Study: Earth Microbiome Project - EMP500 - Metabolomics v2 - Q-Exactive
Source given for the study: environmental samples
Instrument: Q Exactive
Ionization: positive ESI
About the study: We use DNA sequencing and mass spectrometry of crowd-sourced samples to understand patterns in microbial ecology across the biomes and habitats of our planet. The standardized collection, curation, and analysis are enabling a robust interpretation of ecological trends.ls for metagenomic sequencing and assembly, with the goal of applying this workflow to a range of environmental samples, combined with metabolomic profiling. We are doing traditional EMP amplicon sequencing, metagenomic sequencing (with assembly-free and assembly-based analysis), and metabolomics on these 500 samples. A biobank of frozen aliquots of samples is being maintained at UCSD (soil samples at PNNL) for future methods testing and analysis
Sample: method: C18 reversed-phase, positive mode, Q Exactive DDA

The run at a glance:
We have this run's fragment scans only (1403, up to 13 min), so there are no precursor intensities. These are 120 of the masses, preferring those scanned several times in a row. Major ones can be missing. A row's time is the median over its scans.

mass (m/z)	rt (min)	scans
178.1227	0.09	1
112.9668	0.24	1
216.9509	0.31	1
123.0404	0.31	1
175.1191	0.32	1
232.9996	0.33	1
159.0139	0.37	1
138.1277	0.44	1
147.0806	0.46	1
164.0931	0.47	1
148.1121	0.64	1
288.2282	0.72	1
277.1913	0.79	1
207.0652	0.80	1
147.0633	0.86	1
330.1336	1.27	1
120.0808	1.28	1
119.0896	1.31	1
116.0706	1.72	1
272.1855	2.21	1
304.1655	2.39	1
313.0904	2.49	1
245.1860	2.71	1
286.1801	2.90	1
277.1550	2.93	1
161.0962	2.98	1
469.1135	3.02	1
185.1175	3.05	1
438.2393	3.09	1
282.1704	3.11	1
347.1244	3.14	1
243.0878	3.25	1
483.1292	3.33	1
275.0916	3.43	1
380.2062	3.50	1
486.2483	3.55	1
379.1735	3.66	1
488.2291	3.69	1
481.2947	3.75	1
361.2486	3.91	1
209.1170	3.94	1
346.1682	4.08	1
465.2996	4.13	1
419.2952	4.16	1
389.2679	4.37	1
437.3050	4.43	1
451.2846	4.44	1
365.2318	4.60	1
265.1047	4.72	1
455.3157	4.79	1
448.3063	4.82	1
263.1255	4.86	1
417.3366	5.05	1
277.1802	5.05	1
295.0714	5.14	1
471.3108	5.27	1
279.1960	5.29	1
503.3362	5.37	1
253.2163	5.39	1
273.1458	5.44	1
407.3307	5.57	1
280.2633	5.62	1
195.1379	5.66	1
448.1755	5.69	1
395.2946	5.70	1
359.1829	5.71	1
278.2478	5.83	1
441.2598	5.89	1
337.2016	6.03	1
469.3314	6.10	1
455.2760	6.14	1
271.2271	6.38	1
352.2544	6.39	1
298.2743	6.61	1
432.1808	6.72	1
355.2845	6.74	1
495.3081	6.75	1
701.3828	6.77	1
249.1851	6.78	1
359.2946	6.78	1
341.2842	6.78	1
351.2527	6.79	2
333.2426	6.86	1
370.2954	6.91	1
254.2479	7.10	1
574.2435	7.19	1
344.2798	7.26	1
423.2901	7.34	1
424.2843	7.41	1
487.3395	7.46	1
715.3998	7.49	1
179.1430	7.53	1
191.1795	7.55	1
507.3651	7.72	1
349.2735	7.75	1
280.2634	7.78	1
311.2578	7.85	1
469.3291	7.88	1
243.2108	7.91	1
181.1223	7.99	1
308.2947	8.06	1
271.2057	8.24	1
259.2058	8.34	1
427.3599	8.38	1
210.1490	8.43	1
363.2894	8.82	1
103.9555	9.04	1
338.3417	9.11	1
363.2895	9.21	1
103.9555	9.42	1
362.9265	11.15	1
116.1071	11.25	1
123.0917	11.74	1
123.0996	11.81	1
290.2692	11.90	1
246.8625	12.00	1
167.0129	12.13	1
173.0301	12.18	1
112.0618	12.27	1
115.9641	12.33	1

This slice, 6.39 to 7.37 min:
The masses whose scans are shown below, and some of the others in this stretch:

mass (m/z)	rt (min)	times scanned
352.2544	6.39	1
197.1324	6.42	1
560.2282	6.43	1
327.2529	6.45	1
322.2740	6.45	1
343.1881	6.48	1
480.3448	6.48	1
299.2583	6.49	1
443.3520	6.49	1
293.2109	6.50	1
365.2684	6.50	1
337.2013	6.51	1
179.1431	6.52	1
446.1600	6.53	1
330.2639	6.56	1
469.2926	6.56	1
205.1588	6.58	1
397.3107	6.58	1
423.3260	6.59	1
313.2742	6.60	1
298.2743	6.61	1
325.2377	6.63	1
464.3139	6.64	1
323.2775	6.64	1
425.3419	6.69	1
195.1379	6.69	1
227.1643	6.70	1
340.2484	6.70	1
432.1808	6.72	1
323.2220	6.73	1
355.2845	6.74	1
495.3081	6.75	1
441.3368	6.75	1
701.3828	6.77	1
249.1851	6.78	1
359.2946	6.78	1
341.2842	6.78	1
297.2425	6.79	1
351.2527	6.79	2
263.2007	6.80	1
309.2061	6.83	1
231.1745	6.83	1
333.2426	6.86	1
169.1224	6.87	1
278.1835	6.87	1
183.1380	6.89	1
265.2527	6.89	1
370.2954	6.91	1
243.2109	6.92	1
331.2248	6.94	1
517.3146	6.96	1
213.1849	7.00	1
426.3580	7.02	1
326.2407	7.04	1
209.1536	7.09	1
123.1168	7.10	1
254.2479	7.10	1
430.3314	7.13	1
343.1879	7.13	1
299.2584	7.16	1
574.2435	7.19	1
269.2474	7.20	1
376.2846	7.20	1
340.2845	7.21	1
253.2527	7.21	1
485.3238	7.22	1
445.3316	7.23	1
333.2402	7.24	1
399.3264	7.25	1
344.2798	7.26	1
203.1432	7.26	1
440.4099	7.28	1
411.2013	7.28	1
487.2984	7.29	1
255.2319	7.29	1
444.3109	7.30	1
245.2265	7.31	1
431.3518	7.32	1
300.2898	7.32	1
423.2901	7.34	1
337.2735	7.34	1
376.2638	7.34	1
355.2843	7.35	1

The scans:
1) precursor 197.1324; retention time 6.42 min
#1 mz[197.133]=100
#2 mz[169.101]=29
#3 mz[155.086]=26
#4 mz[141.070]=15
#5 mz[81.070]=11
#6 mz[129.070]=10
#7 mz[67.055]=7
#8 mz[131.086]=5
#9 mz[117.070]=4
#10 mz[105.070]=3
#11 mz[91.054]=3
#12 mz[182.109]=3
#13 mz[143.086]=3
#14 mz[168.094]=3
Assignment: The ion is C15H17+. Estimated probability 0.99.
Peak formulas, by exact mass:
  197.133 C15H17+ (precursor)
  182.109 C14H14+•
  169.101 C13H13+ loss of C2H4
  155.086 C12H11+ loss of C3H6
  143.086 C11H11+ loss of C4H6
  141.070 C11H9+ loss of C4H8
  129.070 C10H9+ loss of C5H8
  117.070 C9H9+ loss of C6H8
  105.070 C8H9+ loss of C7H8
  91.054 C7H7+
  81.070 C6H9+
  67.055 C5H7+

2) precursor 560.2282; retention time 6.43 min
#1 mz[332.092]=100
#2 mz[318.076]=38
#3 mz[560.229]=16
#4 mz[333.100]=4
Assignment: Formula candidates: C32H34NO8+ 0.75. The first would be C32H33NO8 as [M+H]+. If C32H34NO8+: peaks explained: 332.092 C20H14NO4+, 318.076 C19H12NO4+.

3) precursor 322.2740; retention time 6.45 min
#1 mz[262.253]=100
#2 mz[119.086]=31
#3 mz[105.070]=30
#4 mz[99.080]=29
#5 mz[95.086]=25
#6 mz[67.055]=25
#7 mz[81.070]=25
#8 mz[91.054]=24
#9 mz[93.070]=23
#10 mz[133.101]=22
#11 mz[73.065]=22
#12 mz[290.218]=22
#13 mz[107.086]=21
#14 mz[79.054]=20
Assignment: The ion is C20H36NO2+. Estimated probability 0.94.
Peak formulas, by exact mass:
  262.253 C18H32N+ loss of C2H4O2
  119.086 C9H11+
  107.086 C8H11+
  105.070 C8H9+
  99.080 C6H11O+
  95.086 C7H11+
  93.070 C7H9+
  91.054 C7H7+
  81.070 C6H9+
  79.054 C6H7+
  73.065 C4H9O+
  67.055 C5H7+

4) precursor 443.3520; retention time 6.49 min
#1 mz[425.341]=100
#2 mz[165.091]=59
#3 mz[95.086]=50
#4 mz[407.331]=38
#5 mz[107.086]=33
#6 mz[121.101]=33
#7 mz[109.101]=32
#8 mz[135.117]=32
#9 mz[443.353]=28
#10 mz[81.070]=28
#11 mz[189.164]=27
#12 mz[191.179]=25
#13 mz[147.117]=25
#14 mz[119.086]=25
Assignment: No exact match. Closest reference: Protopanaxatriol, CC(C)=CCCC(C)(O)C1CCC2(C)C1C(O)CC1C3(C)CCC(O)C(C)(C)C3C(O)CC12C ([M+H-H2O]+ 459.3833), shifted by -16.0313 (-CH4). That gives C29H47O3+. The scaffold is a hypothesis.
Peak formulas, by exact mass:
  443.353 C29H47O3+ (precursor)
  425.341 C29H45O2+ loss of H2O
  407.331 C29H43O+ loss of 2 H2O
  191.179 C14H23+
  189.164 C14H21+
  119.086 C9H11+
  109.101 C8H13+
  107.086 C8H11+
  95.086 C7H11+
  81.070 C6H9+

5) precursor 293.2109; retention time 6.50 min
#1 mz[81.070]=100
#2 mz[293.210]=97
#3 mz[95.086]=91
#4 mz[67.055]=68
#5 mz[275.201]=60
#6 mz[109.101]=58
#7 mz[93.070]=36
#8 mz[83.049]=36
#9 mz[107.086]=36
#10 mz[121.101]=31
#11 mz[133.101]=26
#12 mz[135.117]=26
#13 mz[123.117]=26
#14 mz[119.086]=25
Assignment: The ion is C18H29O3+. Estimated probability 1.00. Class: Fatty Acyls.
Peak formulas, by exact mass:
  293.210 C18H29O3+ (precursor)
  275.201 C18H27O2+ loss of H2O
  123.117 C9H15+
  119.086 C9H11+
  109.101 C8H13+
  107.086 C8H11+
  95.086 C7H11+
  93.070 C7H9+
  83.049 C5H7O+
  81.070 C6H9+
  67.055 C5H7+

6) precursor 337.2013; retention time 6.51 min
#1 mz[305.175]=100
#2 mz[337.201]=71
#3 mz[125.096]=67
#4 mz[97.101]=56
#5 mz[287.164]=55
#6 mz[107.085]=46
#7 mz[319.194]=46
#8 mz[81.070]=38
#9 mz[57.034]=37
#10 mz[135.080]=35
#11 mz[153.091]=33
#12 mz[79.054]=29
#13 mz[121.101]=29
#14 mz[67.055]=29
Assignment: The ion is C19H29O5+. Estimated probability 0.99.
Peak formulas, by exact mass:
  337.201 C19H29O5+ (precursor)
  305.175 C18H25O4+ loss of CH4O
  287.164 C18H23O3+
  153.091 C9H13O2+
  135.080 C9H11O+
  125.096 C8H13O+
  107.085 C8H11+
  97.101 C7H13+
  81.070 C6H9+
  79.054 C6H7+
  67.055 C5H7+
  57.034 C3H5O+

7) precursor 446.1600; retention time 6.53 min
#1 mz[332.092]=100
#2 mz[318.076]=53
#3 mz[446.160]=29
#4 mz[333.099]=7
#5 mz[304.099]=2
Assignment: C26H24NO6+ fits the precursor's mass; [M+H]+ of C26H23NO6. Structure not assigned.
Peak formulas, by exact mass:
  446.160 C26H24NO6+ (precursor)
  332.092 C20H14NO4+
  318.076 C19H12NO4+

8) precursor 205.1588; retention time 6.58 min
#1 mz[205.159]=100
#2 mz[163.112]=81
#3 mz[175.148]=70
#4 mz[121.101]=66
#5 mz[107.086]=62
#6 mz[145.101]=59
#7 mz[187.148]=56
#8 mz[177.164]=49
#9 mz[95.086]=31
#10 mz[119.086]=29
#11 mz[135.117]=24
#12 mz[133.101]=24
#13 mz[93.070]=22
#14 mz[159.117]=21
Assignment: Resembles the [M+H-2H2O]+ spectrum of 5-hydroxyculmorin (CC1(C)C(O)CCC2(C)C3C(O)CC2(C)C(O)C31, m/z 219.1743); the precursor differs by -CH2. That gives C14H21O+. Treat the relationship as a lead only.
Peak formulas, by exact mass:
  205.159 C14H21O+ (precursor)
  187.148 C14H19+ loss of H2O
  177.164 C13H21+ loss of CO
  175.148 C13H19+ loss of CH2O
  163.112 C11H15O+ loss of C3H6
  159.117 C12H15+ loss of C2H6O
  119.086 C9H11+ loss of C5H10O
  107.086 C8H11+ loss of C6H10O
  95.086 C7H11+
  93.070 C7H9+

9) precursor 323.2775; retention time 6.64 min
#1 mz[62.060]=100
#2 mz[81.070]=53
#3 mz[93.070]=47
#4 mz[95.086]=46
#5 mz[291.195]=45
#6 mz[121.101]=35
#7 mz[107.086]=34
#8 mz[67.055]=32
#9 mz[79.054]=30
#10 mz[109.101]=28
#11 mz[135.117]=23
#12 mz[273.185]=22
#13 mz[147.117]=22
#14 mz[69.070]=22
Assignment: Likely the lipid NAE 18:3 (C20H35NO2, [M+H]+). What was isolated is the M+1 isotope of that ion. Estimated probability 0.82.

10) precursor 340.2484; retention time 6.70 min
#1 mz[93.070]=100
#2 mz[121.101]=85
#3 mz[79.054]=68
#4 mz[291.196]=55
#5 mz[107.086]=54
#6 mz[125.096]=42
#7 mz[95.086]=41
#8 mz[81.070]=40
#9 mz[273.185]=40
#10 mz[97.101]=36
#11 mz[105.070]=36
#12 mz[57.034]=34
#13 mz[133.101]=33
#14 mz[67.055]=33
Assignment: The ion is C19H34NO4+. Estimated probability 1.00.
Peak formulas, by exact mass:
  291.196 C18H27O3+
  273.185 C18H25O2+
  125.096 C8H13O+
  107.086 C8H11+
  105.070 C8H9+
  97.101 C7H13+
  95.086 C7H11+
  93.070 C7H9+
  81.070 C6H9+
  79.054 C6H7+
  67.055 C5H7+
  57.034 C3H5O+

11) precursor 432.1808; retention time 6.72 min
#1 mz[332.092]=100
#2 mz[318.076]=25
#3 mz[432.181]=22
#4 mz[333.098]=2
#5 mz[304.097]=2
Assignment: Tentative composition C26H26NO5+. Estimated probability 0.82.
Peak formulas, by exact mass:
  432.181 C26H26NO5+ (precursor)
  332.092 C20H14NO4+
  318.076 C19H12NO4+

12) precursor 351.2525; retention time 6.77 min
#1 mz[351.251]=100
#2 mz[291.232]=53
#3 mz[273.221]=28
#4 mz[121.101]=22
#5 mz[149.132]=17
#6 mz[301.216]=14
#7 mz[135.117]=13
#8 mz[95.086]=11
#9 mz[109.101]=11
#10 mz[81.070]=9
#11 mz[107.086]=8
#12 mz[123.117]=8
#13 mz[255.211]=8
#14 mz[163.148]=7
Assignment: [M+H]+, C21H34O4, C=C1CCC2C(C)(C(=O)OC)CCCC2(C)C1CCC(C)CC(=O)O, 1-Naphthalenepentanoic acid, decahydro-5-(methoxycarbonyl)-beta,5,8a-trimethyl-2-methylene- [level 2].
Peak formulas, by exact mass:
  351.251 C21H35O4+ (precursor)
  301.216 C20H29O2+
  291.232 C19H31O2+ loss of C2H4O2
  273.221 C19H29O+ loss of C2H6O3
  255.211 C19H27+
  163.148 C12H19+
  149.132 C11H17+
  123.117 C9H15+
  109.101 C8H13+
  107.086 C8H11+
  95.086 C7H11+
  81.070 C6H9+

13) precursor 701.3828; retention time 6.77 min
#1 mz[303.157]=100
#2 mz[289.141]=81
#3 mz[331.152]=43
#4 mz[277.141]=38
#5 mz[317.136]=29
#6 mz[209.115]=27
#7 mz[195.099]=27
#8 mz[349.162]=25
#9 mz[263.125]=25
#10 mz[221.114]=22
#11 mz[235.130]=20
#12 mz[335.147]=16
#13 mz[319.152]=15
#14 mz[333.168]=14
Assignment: Unknown.

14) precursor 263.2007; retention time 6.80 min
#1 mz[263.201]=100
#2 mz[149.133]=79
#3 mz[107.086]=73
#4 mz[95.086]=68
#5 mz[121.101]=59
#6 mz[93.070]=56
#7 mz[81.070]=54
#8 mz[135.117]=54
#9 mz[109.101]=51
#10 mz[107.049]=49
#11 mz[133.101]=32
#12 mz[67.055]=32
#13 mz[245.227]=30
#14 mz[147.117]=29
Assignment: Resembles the [M+H-H2O]+ spectrum of FA 18:3;O (m/z 277.2162); the precursor differs by -CH2. Ion formula C17H27O2+. The link is tentative.
Peak formulas, by exact mass:
  263.201 C17H27O2+ (precursor)
  149.133 C11H17+
  109.101 C8H13+
  107.086 C8H11+
  107.049 C7H7O+
  95.086 C7H11+
  93.070 C7H9+
  81.070 C6H9+
  67.055 C5H7+

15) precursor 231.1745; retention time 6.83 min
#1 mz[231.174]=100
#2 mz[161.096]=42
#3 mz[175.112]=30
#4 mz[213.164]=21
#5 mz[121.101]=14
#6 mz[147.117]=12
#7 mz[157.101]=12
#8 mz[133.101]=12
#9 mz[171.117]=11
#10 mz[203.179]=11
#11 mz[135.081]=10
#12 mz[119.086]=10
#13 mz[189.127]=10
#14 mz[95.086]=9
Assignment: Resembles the [M+H]+ spectrum of Nootkatone (C=C(C)C1CCC2=CC(=O)CC(C)C2(C)C1, m/z 219.1743); the precursor differs by +C. Ion C16H23O+, neutral C16H22O. The formula is firmer than the structure.
Peak formulas, by exact mass:
  231.174 C16H23O+ (precursor)
  213.164 C16H21+ loss of H2O
  203.179 C15H23+ loss of CO
  189.127 C13H17O+ loss of C3H6
  175.112 C12H15O+ loss of C4H8
  171.117 C13H15+ loss of C3H8O
  161.096 C11H13O+ loss of C5H10
  157.101 C12H13+ loss of C4H10O
  135.081 C9H11O+ loss of C7H12
  119.086 C9H11+
  95.086 C7H11+

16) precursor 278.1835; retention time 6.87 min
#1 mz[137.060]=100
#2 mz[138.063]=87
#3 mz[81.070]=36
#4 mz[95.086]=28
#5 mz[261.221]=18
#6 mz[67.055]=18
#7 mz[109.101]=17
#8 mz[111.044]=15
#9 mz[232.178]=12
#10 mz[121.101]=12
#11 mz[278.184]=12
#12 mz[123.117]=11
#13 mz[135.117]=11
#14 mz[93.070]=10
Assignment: Mass differences fit CH2O2 to 232.178. Small ions: 123.117 C9H15+, 111.044 C6H7O2+, 109.101 C8H13+, 95.086 C7H11+, 93.070 C7H9+, 81.070 C6H9+, 67.055 C5H7+.

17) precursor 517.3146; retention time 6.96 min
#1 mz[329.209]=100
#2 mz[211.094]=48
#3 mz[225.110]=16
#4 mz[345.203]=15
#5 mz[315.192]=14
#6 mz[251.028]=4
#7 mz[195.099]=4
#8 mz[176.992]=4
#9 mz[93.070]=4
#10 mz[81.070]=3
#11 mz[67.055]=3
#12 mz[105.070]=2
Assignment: Formula candidates: C28H46NaO7+ 0.08.

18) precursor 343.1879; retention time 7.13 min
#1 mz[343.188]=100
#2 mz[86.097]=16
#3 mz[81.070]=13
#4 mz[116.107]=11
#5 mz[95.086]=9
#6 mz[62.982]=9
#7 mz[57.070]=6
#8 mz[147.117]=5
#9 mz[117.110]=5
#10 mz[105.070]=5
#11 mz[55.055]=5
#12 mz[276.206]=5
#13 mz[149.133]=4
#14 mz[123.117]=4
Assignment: Small ions: 149.133 C11H17+, 123.117 C9H15+, 116.107 C6H14NO+, 105.070 C8H9+, 95.086 C7H11+, 86.097 C5H12N+, 81.070 C6H9+, 55.055 C4H7+. Often a marker: 86.097 (leucine or isoleucine immonium); isomers are possible.

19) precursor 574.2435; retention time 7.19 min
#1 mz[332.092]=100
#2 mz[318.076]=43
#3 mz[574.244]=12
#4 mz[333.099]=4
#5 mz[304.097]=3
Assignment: Formula candidates: C33H36NO8+ 0.79. The first would be C33H35NO8 as [M+H]+. If C33H36NO8+: assigned ions: 332.092 C20H14NO4+, 318.076 C19H12NO4+.

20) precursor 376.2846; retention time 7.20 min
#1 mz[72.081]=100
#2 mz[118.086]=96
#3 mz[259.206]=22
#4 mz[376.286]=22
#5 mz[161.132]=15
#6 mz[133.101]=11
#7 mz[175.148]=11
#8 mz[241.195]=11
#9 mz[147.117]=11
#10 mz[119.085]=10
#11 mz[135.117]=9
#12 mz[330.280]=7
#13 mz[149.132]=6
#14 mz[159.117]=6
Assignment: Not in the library, but it fragments like FA 18:4 amide of leucine offset by -14.0157 = -CH2. So [M+H]+ of C23H37NO3. Likely change: one CH2 fewer (demethylated form or lower homolog). The link is tentative.
Peak formulas, by exact mass:
  376.286 C23H38NO3+ (precursor)
  259.206 C18H27O+
  241.195 C18H25+
  175.148 C13H19+
  161.132 C12H17+
  159.117 C12H15+
  149.132 C11H17+
  119.085 C9H11+
  118.086 C5H12NO2+
  72.081 C4H10N+

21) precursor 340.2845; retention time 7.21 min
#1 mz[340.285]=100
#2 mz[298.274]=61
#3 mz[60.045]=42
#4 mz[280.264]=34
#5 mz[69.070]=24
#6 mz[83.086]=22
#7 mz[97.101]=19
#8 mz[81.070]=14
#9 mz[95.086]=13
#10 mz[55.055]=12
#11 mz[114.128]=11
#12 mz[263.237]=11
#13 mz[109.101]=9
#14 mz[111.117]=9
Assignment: C20H38NO3+; most likely C20H37NO3 as [M+H]+. No structure assigned. Estimated probability 0.78. Class: Fatty Acyls.
Peak formulas, by exact mass:
  340.285 C20H38NO3+ (precursor)
  298.274 C18H36NO2+ loss of C2H2O
  280.264 C18H34NO+ loss of C2H4O2
  263.237 C18H31O+ loss of C2H7NO2
  114.128 C7H16N+
  111.117 C8H15+
  109.101 C8H13+
  97.101 C7H13+
  95.086 C7H11+
  83.086 C6H11+
  81.070 C6H9+
  69.070 C5H9+
  60.045 C2H6NO+
  55.055 C4H7+

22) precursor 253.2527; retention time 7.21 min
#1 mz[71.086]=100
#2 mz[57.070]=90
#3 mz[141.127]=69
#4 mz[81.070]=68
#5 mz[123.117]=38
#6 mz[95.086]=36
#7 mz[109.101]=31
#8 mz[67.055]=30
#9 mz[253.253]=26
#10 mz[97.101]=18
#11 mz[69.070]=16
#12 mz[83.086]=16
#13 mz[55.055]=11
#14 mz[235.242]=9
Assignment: The ion is C17H33O+. Estimated probability 1.00. Class: Fatty Acyls.
Peak formulas, by exact mass:
  253.253 C17H33O+ (precursor)
  235.242 C17H31+ loss of H2O
  141.127 C9H17O+
  123.117 C9H15+
  109.101 C8H13+
  97.101 C7H13+
  95.086 C7H11+
  83.086 C6H11+
  81.070 C6H9+
  71.086 C5H11+
  69.070 C5H9+
  67.055 C5H7+
  57.070 C4H9+
  55.055 C4H7+

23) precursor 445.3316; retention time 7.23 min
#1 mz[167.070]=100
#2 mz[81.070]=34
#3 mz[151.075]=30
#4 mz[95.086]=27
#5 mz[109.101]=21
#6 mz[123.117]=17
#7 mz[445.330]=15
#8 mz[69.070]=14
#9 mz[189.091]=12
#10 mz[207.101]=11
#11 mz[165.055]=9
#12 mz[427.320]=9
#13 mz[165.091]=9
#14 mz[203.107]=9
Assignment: The ion is C28H45O4+. Estimated probability 0.92. Class: Prenol lipids.
Peak formulas, by exact mass:
  445.330 C28H45O4+ (precursor)
  427.320 C28H43O3+ loss of H2O
  207.101 C12H15O3+
  203.107 C13H15O2+
  189.091 C12H13O2+
  167.070 C9H11O3+
  165.091 C10H13O2+
  165.055 C9H9O3+
  151.075 C9H11O2+
  123.117 C9H15+
  109.101 C8H13+
  95.086 C7H11+
  81.070 C6H9+
  69.070 C5H9+

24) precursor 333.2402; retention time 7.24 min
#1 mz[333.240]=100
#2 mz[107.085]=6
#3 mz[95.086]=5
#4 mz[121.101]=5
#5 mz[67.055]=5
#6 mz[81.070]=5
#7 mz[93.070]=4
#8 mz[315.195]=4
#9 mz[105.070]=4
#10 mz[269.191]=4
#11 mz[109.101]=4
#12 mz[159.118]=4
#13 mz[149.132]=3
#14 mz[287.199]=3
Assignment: The ion is C19H34NaO3+. Another ion of the same compound would help confirm this. Estimated probability 0.98.
Peak formulas, by exact mass:
  333.240 C19H34NaO3+ (precursor)
  287.199 C17H28NaO2+ loss of C2H6O
  159.118 C12H15+
  149.132 C11H17+
  109.101 C8H13+
  107.085 C8H11+
  105.070 C8H9+
  95.086 C7H11+
  93.070 C7H9+
  81.070 C6H9+
  67.055 C5H7+

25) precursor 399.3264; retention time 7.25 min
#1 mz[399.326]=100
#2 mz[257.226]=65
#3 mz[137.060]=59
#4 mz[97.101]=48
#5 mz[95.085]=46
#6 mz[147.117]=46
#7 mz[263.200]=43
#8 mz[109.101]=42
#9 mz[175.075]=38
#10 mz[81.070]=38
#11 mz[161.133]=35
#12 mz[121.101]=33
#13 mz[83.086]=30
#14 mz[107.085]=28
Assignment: The ion is C27H43O2+. Estimated probability 1.00.
Peak formulas, by exact mass:
  399.326 C27H43O2+ (precursor)
  263.200 C17H27O2+
  257.226 C19H29+
  175.075 C11H11O2+
  161.133 C12H17+
  137.060 C8H9O2+
  109.101 C8H13+
  107.085 C8H11+
  97.101 C7H13+
  95.085 C7H11+
  83.086 C6H11+
  81.070 C6H9+

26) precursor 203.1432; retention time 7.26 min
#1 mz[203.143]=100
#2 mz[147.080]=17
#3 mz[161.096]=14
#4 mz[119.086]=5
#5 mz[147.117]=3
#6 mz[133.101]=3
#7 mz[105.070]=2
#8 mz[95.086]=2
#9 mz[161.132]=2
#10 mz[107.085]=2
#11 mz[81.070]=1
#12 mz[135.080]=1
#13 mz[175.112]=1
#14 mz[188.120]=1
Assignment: The ion is C14H19O+. Estimated probability 1.00.
Peak formulas, by exact mass:
  203.143 C14H19O+ (precursor)
  175.112 C12H15O+ loss of C2H4
  161.132 C12H17+ loss of C2H2O
  161.096 C11H13O+ loss of C3H6
  147.080 C10H11O+ loss of C4H8
  135.080 C9H11O+ loss of C5H8
  119.086 C9H11+ loss of C5H8O
  107.085 C8H11+ loss of C6H8O
  105.070 C8H9+ loss of C6H10O
  95.086 C7H11+
  81.070 C6H9+

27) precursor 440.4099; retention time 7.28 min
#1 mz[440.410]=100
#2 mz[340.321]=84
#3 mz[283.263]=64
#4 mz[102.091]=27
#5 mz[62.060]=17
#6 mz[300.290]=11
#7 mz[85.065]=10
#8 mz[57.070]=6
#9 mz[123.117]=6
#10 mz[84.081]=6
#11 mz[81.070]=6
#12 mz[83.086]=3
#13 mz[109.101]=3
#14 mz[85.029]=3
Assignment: C27H54NO3+; most likely C27H53NO3 as [M+H]+. No structure assigned. Estimated probability 0.98. Class: Fatty Acyls.
Candidates for C27H53NO3 [M+H]+, with the chance of each:
  CCCCCCCCCCCCCCCC(=O)OCCN1C(C)(C)CC(O)CC1(C)C (in silico), p=0.20
  something else, p=0.80
Peak formulas, by exact mass:
  440.410 C27H54NO3+ (precursor)
  340.321 C21H42NO2+
  300.290 C18H38NO2+
  283.263 C18H35O2+
  123.117 C9H15+
  102.091 C5H12NO+
  85.065 C5H9O+
  84.081 C5H10N+
  81.070 C6H9+
  62.060 C2H8NO+
  57.070 C4H9+

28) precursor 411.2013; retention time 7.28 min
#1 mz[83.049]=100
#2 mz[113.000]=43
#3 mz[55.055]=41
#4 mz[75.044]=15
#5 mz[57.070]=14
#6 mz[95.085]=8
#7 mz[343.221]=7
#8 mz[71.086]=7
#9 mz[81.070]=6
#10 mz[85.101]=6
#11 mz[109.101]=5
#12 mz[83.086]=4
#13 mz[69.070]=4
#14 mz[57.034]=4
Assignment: C21H31O8+; most likely C21H30O8 as [M+H]+. No structure assigned. Estimated probability 0.77.
Peak formulas, by exact mass:
  109.101 C8H13+
  95.085 C7H11+
  85.101 C6H13+
  83.086 C6H11+
  83.049 C5H7O+
  81.070 C6H9+
  75.044 C3H7O2+
  71.086 C5H11+
  69.070 C5H9+
  57.070 C4H9+
  55.055 C4H7+

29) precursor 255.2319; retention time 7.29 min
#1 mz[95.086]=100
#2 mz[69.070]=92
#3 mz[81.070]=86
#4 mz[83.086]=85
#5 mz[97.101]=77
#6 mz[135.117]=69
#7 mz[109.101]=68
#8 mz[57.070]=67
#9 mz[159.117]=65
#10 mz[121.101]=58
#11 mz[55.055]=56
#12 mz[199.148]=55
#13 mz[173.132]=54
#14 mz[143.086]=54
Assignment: The ion is C16H31O2+. Estimated probability 1.00.
Peak formulas, by exact mass:
  109.101 C8H13+
  97.101 C7H13+
  95.086 C7H11+
  83.086 C6H11+
  81.070 C6H9+
  69.070 C5H9+
  57.070 C4H9+
  55.055 C4H7+

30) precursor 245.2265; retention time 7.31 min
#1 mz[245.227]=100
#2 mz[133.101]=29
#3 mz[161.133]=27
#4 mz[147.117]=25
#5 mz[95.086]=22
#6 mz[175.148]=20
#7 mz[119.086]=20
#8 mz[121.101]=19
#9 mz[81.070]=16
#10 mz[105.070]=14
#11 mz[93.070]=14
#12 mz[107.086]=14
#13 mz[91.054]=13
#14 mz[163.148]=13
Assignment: The ion is C18H29+. Estimated probability 1.00.
Peak formulas, by exact mass:
  245.227 C18H29+ (precursor)
  175.148 C13H19+ loss of C5H10
  163.148 C12H19+ loss of C6H10
  161.133 C12H17+ loss of C6H12
  119.086 C9H11+
  107.086 C8H11+
  105.070 C8H9+
  95.086 C7H11+
  93.070 C7H9+
  91.054 C7H7+
  81.070 C6H9+

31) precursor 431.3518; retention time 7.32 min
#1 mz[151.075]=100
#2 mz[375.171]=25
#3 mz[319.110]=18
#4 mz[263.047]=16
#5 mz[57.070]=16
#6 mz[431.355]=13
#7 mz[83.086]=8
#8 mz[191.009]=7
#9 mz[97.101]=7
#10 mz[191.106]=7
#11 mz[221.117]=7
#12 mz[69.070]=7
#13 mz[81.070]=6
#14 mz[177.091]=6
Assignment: The ion is C28H47O3+. Estimated probability 0.92.
Peak formulas, by exact mass:
  431.355 C28H47O3+ (precursor)
  221.117 C13H17O3+
  191.106 C12H15O2+
  177.091 C11H13O2+
  151.075 C9H11O2+
  97.101 C7H13+
  83.086 C6H11+
  81.070 C6H9+
  69.070 C5H9+
  57.070 C4H9+

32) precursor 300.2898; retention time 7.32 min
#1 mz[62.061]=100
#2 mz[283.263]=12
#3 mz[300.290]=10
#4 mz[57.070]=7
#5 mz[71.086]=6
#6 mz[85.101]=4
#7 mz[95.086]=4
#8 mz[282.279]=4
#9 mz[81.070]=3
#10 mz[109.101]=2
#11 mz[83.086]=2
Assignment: Level 2: Palmitoylethanolamide | C18H37NO2 | [M+H]+ | CCCCCCCCCCCCCCCC(=O)NCCO Shorthand NAE 16:0. Chain isomers are possible.
Peak formulas, by exact mass:
  300.290 C18H38NO2+ (precursor)
  283.263 C18H35O2+ loss of NH3
  282.279 C18H36NO+ loss of H2O
  109.101 C8H13+
  95.086 C7H11+
  85.101 C6H13+
  83.086 C6H11+
  81.070 C6H9+
  71.086 C5H11+
  62.061 C2H8NO+
  57.070 C4H9+

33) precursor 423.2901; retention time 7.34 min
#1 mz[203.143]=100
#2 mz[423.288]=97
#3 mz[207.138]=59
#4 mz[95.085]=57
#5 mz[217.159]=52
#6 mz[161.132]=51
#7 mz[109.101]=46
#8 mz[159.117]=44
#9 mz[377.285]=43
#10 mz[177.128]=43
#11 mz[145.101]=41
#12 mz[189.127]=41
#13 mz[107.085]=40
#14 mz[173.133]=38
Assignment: The ion is C28H39O3+. Estimated probability 0.98.
Peak formulas, by exact mass:
  423.288 C28H39O3+ (precursor)
  377.285 C27H37O+ loss of CH2O2
  217.159 C15H21O+
  207.138 C13H19O2+
  203.143 C14H19O+
  189.127 C13H17O+
  177.128 C12H17O+
  173.133 C13H17+
  161.132 C12H17+
  159.117 C12H15+
  109.101 C8H13+
  107.085 C8H11+
  95.085 C7H11+

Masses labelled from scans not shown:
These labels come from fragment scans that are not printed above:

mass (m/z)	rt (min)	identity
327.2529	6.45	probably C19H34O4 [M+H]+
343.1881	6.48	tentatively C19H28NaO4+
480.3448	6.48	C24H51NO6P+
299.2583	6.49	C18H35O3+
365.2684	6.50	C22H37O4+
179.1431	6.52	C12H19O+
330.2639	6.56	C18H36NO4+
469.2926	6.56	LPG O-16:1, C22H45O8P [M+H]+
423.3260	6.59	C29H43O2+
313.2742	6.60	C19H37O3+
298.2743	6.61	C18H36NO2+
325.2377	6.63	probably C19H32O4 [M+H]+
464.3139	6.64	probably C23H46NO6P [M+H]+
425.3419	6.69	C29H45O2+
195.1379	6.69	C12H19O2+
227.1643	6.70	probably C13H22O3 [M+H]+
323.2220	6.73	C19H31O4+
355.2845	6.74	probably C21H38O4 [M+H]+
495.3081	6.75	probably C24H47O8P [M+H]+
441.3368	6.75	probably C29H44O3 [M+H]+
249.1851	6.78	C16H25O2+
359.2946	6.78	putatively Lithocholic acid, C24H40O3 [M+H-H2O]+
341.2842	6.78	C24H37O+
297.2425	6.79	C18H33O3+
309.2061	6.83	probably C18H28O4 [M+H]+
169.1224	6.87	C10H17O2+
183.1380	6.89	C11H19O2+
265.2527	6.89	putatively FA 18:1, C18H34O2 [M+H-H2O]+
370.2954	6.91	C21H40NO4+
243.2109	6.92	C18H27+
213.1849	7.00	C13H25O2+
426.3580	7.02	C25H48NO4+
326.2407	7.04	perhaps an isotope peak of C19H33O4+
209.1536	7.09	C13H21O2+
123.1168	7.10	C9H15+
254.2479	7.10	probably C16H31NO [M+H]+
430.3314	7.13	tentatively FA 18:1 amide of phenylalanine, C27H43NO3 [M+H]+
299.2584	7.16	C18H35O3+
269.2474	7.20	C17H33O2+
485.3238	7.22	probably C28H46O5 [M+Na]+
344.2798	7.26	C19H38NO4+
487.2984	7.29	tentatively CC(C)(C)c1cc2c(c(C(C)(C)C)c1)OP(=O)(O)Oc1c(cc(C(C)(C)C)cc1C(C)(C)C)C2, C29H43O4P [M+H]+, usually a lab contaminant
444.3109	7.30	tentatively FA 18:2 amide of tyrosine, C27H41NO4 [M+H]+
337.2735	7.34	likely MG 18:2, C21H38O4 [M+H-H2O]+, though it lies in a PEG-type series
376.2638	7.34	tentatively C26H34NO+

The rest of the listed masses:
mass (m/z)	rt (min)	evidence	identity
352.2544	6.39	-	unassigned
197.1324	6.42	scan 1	C15H17+
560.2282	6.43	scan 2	unassigned
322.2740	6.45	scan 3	C20H36NO2+
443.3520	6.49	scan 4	C29H47O3+
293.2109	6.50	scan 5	C18H29O3+
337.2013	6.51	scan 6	C19H29O5+
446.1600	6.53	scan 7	probably C26H23NO6 [M+H]+
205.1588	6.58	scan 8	C14H21O+
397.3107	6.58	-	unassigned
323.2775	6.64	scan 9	perhaps an isotope peak of C20H36NO2+
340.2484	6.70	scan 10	C19H34NO4+
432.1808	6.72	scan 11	tentatively C26H26NO5+
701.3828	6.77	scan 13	unassigned
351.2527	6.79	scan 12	putatively 1-Naphthalenepentanoic acid, decahydro-5-(methoxycarbonyl)-beta,5,8a-trimethyl-2-methylene-, C21H34O4 [M+H]+
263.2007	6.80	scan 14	C17H27O2+
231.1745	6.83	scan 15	probably C16H22O [M+H]+
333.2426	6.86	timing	probably [M+H-H2O]+ of the molecule that gives 351.2527 (C21H34O4)
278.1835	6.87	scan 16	unassigned
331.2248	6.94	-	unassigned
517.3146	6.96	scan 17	unassigned
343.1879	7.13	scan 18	unassigned
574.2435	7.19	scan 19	unassigned
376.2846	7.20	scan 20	probably C23H37NO3 [M+H]+
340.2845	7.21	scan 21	probably C20H37NO3 [M+H]+
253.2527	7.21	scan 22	C17H33O+
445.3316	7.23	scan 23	C28H45O4+
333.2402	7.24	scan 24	probably C19H34NaO3+
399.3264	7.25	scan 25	C27H43O2+
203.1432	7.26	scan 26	C14H19O+
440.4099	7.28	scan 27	probably C27H53NO3 [M+H]+
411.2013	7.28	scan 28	probably C21H30O8 [M+H]+
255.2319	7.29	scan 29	C16H31O2+
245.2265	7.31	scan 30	C18H29+
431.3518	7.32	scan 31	C28H47O3+
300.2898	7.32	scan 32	putatively Palmitoylethanolamide or an isomer, C18H37NO2 [M+H]+
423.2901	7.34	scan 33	C28H39O3+
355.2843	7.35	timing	probably [M+H]+ of the molecule that gives 337.2735 (likely MG 18:2), though it lies in a PEG-type series

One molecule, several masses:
- At 6.79 min, 2 masses probably come from one molecule, putatively 1-Naphthalenepentanoic acid, decahydro-5-(methoxycarbonyl)-beta,5,8a-trimethyl-2-methylene- (C21H34O4): 351.2527 [M+H]+ and 333.2426 [M+H-H2O]+.
- At 7.34 min, 2 masses probably come from one molecule, likely MG 18:2 (C21H38O4), though it lies in a PEG-type series: 337.2735 [M+H-H2O]+ and 355.2843 [M+H]+.